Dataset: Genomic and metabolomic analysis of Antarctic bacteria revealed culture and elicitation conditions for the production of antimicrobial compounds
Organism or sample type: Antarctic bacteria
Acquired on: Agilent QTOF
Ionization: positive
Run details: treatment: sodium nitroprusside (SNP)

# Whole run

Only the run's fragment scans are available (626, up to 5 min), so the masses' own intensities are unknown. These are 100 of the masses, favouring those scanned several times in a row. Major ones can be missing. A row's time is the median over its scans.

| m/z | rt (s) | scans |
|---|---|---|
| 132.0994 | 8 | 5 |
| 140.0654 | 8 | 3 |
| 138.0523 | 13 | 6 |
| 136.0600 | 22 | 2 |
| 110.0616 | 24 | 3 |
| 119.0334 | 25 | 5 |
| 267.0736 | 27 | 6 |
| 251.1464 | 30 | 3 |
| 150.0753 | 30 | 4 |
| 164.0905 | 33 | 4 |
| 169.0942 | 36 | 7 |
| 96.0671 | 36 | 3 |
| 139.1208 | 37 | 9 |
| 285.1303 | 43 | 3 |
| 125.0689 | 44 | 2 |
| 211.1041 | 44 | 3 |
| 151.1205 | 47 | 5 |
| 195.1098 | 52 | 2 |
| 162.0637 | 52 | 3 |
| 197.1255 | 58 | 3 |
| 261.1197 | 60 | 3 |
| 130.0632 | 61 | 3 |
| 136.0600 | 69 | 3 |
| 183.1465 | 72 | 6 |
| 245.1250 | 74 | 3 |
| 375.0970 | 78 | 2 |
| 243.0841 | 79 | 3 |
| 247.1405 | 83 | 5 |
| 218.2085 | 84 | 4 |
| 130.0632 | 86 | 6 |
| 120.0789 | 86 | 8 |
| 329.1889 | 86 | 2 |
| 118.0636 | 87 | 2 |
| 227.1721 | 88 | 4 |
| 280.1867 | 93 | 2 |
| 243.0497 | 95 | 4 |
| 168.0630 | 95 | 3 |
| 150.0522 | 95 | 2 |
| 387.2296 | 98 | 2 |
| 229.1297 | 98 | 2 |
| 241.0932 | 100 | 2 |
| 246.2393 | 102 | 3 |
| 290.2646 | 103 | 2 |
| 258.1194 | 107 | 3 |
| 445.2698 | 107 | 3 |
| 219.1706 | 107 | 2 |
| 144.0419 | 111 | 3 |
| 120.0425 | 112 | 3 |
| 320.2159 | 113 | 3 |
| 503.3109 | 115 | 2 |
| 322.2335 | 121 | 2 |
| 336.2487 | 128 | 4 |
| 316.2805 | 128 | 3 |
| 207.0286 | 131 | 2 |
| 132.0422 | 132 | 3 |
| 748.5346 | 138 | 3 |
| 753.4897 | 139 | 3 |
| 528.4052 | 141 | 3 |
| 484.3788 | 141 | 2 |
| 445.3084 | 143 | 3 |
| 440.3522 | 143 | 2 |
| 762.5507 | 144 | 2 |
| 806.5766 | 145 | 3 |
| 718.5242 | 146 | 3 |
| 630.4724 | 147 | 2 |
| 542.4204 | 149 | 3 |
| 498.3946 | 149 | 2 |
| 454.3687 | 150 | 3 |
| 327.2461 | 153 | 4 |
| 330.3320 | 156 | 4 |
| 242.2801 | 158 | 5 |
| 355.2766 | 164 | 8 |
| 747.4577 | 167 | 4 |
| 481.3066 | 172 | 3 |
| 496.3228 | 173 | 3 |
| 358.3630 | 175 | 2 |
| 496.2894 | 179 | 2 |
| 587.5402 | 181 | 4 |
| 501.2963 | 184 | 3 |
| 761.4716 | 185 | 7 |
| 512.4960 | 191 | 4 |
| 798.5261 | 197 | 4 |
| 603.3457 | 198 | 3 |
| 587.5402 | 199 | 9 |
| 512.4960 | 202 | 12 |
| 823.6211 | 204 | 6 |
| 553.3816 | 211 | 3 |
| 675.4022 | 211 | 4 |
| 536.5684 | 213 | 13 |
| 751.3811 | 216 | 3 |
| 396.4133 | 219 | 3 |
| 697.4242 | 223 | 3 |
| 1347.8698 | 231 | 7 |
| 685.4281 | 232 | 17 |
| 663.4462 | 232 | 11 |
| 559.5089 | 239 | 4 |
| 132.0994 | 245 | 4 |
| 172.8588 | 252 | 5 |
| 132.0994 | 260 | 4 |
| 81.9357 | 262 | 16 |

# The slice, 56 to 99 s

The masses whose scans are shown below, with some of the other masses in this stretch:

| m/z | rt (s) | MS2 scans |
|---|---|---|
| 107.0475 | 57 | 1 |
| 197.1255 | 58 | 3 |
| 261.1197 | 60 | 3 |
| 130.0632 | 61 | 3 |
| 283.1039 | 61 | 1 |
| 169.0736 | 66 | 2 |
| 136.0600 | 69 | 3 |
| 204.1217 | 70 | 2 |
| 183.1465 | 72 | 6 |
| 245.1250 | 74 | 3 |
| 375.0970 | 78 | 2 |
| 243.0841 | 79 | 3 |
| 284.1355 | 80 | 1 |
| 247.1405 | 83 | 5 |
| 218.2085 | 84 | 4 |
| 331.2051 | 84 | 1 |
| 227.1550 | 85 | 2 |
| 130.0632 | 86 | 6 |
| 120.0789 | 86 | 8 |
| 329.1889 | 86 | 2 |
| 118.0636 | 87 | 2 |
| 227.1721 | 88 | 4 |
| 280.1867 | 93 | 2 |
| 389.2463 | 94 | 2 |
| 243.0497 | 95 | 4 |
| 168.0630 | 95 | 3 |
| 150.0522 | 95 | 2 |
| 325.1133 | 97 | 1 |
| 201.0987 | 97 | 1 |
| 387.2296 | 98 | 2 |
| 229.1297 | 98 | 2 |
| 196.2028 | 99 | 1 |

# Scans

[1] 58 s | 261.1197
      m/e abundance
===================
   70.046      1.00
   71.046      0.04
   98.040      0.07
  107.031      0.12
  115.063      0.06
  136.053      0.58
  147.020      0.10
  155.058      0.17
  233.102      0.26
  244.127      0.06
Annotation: Best ion formula, uncertain: C14H17N2O3+. This scan alone may not settle the call.

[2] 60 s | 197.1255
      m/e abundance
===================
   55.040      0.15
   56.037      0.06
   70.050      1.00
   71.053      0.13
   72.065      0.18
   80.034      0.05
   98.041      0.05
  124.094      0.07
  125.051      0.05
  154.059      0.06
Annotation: The ion is C10H17N2O2+. This scan alone may not settle the call. Much of the strong signal is not assigned to this ion.

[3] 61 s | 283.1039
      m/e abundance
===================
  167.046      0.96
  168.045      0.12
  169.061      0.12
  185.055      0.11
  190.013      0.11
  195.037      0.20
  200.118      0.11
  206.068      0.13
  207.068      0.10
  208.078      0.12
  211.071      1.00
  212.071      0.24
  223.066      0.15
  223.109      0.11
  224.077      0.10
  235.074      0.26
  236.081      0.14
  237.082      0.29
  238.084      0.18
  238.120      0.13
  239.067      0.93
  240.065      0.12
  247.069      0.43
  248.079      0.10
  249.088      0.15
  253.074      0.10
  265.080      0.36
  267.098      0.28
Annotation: Best ion formula, uncertain: C16H15N2O3+. This scan alone may not settle the call. Much of the strong signal is not assigned to this ion.

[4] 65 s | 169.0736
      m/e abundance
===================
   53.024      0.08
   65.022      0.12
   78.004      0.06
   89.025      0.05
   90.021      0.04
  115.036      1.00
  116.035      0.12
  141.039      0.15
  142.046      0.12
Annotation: The ion is C11H9N2+. This scan alone may not settle the call. Much of the strong signal is not assigned to this ion.

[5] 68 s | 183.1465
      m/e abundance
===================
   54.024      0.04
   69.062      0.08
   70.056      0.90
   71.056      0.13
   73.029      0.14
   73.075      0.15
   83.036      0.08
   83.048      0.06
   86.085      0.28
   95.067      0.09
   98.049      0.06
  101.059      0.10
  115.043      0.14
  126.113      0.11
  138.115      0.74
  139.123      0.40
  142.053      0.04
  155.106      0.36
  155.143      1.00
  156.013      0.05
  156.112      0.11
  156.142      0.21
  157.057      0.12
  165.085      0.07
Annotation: Best ion formula, uncertain: C10H19N2O+. This scan alone may not settle the call.

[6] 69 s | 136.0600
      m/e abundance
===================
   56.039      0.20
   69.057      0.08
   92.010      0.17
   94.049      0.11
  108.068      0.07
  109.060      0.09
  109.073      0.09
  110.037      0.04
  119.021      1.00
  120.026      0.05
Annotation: Best ion formula, uncertain: C5H6N5+. This scan alone may not settle the call.

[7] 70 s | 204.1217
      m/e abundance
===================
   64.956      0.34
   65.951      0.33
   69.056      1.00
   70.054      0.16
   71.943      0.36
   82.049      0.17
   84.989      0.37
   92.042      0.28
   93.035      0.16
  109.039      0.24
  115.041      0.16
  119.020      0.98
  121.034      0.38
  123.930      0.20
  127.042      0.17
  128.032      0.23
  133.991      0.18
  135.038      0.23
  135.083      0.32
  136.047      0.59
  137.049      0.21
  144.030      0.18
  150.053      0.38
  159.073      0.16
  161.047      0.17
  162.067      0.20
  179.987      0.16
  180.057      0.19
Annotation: The ion is C10H14N5+. This scan alone may not settle the call. Much of the strong signal is not assigned to this ion.

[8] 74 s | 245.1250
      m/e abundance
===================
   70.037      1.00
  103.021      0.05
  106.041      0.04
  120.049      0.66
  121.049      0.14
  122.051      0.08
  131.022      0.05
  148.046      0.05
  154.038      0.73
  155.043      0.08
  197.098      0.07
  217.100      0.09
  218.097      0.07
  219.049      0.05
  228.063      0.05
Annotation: Best ion formula, uncertain: C14H17N2O2+. This scan alone may not settle the call. Much of the strong signal is not assigned to this ion.

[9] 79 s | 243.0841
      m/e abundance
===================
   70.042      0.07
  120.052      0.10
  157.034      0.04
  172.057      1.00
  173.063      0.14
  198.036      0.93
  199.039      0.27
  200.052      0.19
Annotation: Best ion formula, uncertain: C12H11N4O2+. This scan alone may not settle the call. Much of the strong signal is not assigned to this ion.

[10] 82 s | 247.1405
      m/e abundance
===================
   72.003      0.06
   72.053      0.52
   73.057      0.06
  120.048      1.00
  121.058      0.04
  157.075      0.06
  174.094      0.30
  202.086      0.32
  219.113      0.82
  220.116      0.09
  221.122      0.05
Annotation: Best ion formula, uncertain: C14H19N2O2+. This scan alone may not settle the call.

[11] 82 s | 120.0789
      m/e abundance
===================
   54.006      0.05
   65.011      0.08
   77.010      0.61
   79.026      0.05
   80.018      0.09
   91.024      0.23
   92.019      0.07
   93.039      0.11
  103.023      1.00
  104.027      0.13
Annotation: Best ion formula, uncertain: C6H11NNa+. This ion alone may not settle the call. Much of the strong signal is not assigned to this ion.

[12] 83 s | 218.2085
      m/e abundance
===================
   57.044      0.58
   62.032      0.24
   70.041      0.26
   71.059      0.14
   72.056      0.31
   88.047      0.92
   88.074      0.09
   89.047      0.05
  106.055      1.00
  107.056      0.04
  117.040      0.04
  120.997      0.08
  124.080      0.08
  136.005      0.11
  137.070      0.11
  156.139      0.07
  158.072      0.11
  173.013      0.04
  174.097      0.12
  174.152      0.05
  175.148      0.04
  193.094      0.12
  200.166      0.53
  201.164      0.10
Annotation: The ion is C12H28NO2+. This scan alone may not settle the call. Much of the strong signal is not assigned to this ion.

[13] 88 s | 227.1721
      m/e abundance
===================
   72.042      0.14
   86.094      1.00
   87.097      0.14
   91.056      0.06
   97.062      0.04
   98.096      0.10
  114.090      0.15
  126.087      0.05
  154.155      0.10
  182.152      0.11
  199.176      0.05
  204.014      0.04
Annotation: Best ion formula, uncertain: C12H23N2O2+. This scan alone may not settle the call. Much of the strong signal is not assigned to this ion.

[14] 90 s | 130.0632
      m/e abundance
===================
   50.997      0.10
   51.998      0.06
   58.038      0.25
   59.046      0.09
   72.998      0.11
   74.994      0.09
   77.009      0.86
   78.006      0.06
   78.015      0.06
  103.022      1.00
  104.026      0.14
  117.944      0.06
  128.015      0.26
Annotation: Best ion formula, uncertain: C9H8N+. This scan alone may not settle the call.

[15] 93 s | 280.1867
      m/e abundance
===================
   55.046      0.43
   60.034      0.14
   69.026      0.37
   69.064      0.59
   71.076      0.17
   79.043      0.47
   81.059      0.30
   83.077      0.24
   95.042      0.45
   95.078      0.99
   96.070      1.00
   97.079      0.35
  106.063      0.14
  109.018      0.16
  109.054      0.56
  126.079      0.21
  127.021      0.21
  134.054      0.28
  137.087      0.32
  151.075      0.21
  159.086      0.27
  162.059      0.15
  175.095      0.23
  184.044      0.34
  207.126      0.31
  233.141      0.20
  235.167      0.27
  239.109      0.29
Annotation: Best ion formula, uncertain: C16H26NO3+. This scan alone may not settle the call. Much of the strong signal is not assigned to this ion.

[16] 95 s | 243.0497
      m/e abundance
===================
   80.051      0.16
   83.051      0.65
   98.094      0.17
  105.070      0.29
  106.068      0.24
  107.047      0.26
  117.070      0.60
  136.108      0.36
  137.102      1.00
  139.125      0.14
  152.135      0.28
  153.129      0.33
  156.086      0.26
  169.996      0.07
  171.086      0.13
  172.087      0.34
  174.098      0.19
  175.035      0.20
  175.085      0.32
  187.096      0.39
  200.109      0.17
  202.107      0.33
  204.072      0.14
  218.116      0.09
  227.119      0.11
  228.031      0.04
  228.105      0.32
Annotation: Best ion formula, uncertain: C14H8N2NaO+. This ion alone may not settle the call. Much of the strong signal is not assigned to this ion.

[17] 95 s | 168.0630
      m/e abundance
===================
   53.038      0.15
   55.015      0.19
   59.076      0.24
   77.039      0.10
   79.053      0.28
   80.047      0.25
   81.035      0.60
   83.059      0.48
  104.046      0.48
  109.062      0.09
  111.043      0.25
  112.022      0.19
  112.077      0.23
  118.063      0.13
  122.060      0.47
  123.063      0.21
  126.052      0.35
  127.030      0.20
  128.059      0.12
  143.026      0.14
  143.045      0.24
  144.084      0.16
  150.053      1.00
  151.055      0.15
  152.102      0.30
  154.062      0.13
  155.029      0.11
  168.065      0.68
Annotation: The ion is C8H10NO3+. This scan alone may not settle the call.

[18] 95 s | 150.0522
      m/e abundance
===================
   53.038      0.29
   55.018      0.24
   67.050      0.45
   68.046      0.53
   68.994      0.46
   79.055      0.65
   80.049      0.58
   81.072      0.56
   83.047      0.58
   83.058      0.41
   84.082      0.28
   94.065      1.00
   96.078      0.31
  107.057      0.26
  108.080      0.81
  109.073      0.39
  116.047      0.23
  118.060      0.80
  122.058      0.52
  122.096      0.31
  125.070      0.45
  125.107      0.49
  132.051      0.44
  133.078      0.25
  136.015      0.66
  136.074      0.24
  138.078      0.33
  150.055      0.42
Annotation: Losses from the precursor: CO to 122.058. By mass alone: 94.065 C6H8N+, 79.055 C6H7+, 55.018 C3H3O+.

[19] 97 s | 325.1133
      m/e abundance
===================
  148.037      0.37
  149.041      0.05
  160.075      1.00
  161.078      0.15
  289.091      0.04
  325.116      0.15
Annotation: Likely formula C18H16N2O4 ([M+H]+, ion C18H17N2O4+).
Annotated peaks:
- 148.037 = C8H6NO2+
- 160.075 = C10H10NO+
- 325.116 = precursor

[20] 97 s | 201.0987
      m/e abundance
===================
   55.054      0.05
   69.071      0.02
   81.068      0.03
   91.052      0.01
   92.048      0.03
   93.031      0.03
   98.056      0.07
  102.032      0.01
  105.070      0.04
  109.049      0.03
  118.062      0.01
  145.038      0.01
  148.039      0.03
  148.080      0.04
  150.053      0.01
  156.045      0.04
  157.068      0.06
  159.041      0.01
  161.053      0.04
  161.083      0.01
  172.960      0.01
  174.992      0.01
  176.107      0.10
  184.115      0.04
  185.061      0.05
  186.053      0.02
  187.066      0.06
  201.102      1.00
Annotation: By mass alone: 105.070 C8H9+, 69.071 C5H9+, 55.054 C4H7+.

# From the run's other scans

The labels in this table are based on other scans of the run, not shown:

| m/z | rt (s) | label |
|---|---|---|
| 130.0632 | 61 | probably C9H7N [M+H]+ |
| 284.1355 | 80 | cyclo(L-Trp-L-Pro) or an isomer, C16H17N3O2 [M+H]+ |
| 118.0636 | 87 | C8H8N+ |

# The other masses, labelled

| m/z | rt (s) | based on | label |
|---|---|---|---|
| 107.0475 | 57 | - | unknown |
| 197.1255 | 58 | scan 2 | probably C10H17N2O2+ (the spectrum may be mixed) |
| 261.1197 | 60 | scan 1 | tentatively C14H17N2O3+ |
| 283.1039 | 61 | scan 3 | tentatively C16H15N2O3+ (the spectrum may be mixed) |
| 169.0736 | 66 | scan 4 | probably C11H9N2+ (the spectrum may be mixed) |
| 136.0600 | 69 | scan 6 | tentatively C5H6N5+ |
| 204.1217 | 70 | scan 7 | probably C10H14N5+ (the spectrum may be mixed) |
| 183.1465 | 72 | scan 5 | tentatively C10H19N2O+ |
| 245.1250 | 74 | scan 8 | tentatively C14H17N2O2+ (the spectrum may be mixed) |
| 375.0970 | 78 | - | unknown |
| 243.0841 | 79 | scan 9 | tentatively C12H11N4O2+ (the spectrum may be mixed) |
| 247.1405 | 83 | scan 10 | tentatively C14H19N2O2+ |
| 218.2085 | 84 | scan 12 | probably C12H28NO2+ (the spectrum may be mixed) |
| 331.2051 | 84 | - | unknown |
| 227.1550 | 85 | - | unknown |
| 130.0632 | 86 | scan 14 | tentatively C9H8N+ |
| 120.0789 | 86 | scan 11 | tentatively C6H11NNa+ (the spectrum may be mixed) |
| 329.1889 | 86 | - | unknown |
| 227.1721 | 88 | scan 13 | tentatively C12H23N2O2+ (the spectrum may be mixed) |
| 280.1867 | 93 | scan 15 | tentatively C16H26NO3+ (the spectrum may be mixed) |
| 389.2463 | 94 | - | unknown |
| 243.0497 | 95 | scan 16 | tentatively C14H8N2NaO+ (the spectrum may be mixed) |
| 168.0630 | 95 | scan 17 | probably C8H10NO3+ |
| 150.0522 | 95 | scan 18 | unknown |
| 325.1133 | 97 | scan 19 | probably C18H16N2O4 [M+H]+ |
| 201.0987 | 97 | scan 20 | unknown |
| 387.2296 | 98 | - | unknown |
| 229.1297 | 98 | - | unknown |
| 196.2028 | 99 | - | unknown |